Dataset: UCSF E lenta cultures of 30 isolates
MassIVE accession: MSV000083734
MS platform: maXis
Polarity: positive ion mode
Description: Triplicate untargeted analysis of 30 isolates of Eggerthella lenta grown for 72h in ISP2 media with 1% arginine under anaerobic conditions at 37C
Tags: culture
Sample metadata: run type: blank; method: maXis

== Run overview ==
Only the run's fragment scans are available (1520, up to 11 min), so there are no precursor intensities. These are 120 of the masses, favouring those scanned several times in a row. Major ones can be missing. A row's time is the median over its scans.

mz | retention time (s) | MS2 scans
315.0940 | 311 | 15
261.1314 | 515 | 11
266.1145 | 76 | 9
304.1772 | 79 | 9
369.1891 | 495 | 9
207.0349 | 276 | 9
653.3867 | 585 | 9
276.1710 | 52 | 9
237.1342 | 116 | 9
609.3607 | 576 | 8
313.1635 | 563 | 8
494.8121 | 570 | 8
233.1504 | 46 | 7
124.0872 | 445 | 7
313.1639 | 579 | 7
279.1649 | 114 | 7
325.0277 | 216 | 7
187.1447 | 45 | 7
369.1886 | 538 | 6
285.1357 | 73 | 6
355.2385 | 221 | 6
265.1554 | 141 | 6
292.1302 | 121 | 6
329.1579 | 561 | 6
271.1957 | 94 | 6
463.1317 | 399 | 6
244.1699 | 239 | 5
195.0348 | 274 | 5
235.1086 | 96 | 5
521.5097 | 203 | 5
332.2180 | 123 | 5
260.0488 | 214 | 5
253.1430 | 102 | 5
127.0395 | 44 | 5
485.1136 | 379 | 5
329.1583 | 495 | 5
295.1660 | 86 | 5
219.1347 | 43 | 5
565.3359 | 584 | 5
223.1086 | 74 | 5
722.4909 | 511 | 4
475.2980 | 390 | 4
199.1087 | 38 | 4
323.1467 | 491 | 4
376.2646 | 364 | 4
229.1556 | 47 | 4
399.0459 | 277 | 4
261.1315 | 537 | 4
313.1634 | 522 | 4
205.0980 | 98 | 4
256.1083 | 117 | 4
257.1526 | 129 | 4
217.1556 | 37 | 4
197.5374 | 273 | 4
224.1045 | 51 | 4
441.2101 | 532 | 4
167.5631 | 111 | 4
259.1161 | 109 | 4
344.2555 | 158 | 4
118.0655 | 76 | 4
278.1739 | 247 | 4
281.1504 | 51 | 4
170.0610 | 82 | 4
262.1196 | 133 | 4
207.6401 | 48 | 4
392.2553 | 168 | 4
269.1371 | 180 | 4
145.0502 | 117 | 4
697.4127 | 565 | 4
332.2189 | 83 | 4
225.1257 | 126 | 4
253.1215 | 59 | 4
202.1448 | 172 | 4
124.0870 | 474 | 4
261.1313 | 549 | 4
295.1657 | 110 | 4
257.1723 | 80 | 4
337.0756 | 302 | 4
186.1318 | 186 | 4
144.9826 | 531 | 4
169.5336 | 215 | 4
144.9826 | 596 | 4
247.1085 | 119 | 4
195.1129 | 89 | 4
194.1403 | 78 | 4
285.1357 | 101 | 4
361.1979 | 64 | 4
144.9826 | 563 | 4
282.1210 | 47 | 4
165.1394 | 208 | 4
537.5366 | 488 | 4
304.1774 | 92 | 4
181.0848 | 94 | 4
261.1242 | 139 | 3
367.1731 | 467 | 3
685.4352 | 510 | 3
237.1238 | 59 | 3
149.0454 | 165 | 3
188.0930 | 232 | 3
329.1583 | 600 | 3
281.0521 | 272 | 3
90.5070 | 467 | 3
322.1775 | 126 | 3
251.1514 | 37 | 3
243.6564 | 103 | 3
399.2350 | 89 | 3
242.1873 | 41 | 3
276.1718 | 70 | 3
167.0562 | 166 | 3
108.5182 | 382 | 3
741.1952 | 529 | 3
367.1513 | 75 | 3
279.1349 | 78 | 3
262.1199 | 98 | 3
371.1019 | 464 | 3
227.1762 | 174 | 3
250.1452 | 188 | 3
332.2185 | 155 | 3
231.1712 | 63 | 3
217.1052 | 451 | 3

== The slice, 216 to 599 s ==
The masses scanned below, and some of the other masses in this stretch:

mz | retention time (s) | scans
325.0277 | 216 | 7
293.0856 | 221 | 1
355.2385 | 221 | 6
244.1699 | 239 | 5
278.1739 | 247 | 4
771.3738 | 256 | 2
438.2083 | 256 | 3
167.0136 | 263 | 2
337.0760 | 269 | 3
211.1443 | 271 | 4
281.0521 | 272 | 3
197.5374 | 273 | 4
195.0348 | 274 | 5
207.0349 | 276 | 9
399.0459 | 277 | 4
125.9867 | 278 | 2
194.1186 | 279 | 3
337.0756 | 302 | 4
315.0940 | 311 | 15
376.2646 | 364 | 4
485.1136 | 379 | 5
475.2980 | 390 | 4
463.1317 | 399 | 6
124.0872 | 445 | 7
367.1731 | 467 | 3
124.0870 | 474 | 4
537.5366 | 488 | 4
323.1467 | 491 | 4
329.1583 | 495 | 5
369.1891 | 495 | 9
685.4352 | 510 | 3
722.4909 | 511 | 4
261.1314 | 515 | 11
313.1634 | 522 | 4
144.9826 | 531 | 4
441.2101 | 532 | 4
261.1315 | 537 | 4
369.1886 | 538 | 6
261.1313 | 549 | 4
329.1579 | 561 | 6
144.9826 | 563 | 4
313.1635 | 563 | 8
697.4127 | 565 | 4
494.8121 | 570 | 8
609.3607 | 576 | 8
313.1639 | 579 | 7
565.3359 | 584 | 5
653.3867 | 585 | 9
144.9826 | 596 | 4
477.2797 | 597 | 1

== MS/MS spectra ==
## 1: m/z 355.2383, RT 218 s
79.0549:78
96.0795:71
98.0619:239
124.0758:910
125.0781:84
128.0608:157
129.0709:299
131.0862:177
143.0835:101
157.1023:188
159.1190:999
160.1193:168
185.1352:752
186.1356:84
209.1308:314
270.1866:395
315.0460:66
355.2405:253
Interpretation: Tentative composition C22H31N2O2+. This scan alone may not settle the call.

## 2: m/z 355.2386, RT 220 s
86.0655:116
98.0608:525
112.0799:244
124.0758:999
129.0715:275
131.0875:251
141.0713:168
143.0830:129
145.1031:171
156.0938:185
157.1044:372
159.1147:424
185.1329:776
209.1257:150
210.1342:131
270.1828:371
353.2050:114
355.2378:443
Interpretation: Ion C22H31N2O2+, likely [M+H]+ of C22H30N2O2; structure open. This scan alone may not settle the call.
Peaks: m/z 98.0608 C5H8NO+; m/z 124.0758 C7H10NO+; m/z 141.0713 C11H9+; m/z 143.0830 C6H11N2O2+; m/z 156.0938 C12H12+•; m/z 185.1329 C14H17+ (C8H14N2O2 lost); m/z 355.2378 precursor

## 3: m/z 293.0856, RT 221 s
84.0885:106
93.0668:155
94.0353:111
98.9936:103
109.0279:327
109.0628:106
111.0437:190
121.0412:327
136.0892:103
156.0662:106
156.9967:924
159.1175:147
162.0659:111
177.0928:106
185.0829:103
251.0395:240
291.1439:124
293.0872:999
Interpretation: Precursor loses C3H6 to 251.0395. By mass alone: 159.1175 C12H15+.

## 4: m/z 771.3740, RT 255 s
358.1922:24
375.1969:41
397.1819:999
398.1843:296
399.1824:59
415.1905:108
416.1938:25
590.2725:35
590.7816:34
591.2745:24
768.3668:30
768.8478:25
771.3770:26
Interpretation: Tentative composition C44H60NaO6S2+.

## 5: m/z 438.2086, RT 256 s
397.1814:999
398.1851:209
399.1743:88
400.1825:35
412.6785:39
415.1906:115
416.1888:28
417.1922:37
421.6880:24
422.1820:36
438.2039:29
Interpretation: Formula candidates: C17H32N3O10+ 0.10.

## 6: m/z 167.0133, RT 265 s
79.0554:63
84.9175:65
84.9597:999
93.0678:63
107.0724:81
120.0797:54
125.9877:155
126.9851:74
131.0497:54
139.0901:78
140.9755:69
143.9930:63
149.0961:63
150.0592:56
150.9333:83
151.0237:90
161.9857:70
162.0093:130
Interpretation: Likely inorganic or metal-containing ion. This scan alone may not settle the call.

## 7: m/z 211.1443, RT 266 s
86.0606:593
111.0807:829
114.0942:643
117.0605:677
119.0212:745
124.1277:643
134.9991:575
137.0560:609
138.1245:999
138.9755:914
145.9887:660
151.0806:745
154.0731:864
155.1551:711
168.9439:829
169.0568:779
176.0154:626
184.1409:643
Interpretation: By mass alone: 155.1551 C9H19N2+, 86.0606 C4H8NO+.

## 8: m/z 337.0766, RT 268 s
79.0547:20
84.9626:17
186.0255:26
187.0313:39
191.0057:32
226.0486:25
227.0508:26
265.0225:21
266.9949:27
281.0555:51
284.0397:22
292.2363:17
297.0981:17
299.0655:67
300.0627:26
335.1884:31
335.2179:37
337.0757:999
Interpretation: Likely siloxane background ion. This scan alone may not settle the call.

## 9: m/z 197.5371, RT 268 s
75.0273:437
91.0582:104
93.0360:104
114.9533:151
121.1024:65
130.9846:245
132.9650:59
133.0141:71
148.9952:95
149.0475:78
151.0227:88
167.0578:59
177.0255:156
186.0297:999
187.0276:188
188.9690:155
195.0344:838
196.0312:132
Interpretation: Unassigned.

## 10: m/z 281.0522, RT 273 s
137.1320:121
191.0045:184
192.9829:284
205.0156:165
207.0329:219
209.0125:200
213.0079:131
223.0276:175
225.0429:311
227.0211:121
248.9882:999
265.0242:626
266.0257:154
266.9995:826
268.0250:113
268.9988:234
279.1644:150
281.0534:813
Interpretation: Precursor loses 3 H2O to 227.0211.

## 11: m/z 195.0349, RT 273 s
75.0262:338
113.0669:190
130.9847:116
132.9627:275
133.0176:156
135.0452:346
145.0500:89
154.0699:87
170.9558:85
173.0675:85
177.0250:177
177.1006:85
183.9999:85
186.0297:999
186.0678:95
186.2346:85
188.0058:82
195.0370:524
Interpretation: Precursor loses H2O to 177.0250.

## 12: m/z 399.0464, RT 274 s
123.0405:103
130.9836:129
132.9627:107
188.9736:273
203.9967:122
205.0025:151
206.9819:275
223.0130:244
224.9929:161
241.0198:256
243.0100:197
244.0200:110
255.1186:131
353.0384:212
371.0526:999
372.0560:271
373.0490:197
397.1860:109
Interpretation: Precursor loses CO to 371.0526, C6H8O6 to 223.0130.

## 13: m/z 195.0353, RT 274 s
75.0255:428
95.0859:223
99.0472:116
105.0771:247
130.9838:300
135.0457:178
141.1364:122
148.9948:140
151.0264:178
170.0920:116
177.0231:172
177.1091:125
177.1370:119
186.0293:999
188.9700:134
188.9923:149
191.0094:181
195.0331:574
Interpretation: Precursor loses C2H6O to 148.9948.

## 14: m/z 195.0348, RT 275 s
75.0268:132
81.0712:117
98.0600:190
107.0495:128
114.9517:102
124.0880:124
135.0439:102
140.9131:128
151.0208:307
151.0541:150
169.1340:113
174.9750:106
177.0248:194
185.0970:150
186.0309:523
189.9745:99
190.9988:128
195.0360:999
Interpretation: Precursor loses H2O to 177.0248.

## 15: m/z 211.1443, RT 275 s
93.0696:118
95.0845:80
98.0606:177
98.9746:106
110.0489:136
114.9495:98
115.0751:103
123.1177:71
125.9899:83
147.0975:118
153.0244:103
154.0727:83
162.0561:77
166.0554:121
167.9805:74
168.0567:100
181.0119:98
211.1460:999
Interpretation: Ion C11H19N2O2+, likely [M+H]+ of C11H18N2O2; structure open.

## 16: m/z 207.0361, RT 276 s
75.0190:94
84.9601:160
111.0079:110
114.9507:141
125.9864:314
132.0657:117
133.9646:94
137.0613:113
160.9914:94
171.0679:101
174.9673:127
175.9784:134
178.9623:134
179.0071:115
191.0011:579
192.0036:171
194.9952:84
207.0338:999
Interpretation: By mass alone: 111.0079 C5H3O3+.

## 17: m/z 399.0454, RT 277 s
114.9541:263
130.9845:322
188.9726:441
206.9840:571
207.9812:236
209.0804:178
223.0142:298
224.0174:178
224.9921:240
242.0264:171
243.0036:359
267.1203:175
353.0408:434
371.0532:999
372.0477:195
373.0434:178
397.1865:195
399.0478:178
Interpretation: Precursor loses CH2O2 to 353.0408, C6H8O6 to 223.0142.

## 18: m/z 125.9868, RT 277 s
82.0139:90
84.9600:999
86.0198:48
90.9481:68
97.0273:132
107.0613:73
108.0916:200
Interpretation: Tentative composition C3H6Cl2N+. This scan alone may not settle the call.
Peaks: m/z 84.9600 CH3Cl2+ (C2H3N lost)

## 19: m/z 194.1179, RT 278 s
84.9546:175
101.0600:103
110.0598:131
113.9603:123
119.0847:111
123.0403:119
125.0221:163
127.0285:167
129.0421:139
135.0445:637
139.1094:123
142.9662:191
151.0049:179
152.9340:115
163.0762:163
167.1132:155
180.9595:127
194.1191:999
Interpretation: Ion C11H16NO2+, likely [M+H]+ of C11H15NO2; structure open.

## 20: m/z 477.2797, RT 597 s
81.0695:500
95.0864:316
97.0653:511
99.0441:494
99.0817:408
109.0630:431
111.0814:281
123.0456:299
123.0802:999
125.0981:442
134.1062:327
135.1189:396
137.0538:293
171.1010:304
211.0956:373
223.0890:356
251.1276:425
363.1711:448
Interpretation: By mass alone: 111.0814 C7H11O+, 99.0817 C6H11O+, 95.0864 C7H11+, 81.0695 C6H9+.

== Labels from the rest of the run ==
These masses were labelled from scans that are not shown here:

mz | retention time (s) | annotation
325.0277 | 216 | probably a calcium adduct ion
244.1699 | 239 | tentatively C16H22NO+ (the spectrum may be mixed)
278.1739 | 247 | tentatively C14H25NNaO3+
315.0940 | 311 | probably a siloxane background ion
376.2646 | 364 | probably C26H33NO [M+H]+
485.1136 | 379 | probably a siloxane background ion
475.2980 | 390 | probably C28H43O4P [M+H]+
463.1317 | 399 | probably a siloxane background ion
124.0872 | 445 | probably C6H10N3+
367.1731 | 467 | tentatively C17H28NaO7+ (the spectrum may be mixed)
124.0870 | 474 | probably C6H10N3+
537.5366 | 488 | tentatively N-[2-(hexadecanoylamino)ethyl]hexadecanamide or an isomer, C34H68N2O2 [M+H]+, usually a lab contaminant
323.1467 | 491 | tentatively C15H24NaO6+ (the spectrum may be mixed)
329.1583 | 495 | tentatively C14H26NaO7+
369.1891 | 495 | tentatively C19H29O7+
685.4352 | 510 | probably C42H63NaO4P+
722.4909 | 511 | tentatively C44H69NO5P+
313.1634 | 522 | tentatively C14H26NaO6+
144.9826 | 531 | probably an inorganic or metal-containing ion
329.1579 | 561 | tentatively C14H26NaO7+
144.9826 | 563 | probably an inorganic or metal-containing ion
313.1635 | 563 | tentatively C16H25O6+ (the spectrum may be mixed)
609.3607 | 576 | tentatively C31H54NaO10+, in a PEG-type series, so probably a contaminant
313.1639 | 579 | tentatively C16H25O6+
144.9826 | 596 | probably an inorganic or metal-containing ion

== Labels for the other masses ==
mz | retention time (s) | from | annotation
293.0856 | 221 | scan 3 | unknown
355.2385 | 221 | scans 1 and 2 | probably C22H30N2O2 [M+H]+
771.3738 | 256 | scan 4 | tentatively C44H60NaO6S2+
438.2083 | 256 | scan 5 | unknown
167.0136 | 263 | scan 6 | probably an inorganic or metal-containing ion
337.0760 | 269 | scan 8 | probably a siloxane background ion
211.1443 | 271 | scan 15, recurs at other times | probably C11H18N2O2 [M+H]+ (perhaps background, or a peak's tail)
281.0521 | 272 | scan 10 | unknown
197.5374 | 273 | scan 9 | unknown
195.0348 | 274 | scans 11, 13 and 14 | unknown
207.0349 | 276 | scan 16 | unknown
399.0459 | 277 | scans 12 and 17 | unknown
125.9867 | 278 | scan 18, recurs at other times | tentatively C3H6Cl2N+ (perhaps background, or a peak's tail)
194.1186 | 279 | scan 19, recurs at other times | probably C11H15NO2 [M+H]+ (perhaps background, or a peak's tail)
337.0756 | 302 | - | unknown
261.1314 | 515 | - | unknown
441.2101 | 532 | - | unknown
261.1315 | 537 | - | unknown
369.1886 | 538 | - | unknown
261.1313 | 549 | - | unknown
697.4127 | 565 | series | probably an ethoxylated polymer, one of a series with steps of C2H4O
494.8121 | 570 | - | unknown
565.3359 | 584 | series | probably an ethoxylated polymer, one of a series with steps of C2H4O
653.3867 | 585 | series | probably an ethoxylated polymer, one of a series with steps of C2H4O
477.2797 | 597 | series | probably an ethoxylated polymer, one of a series with steps of C2H4O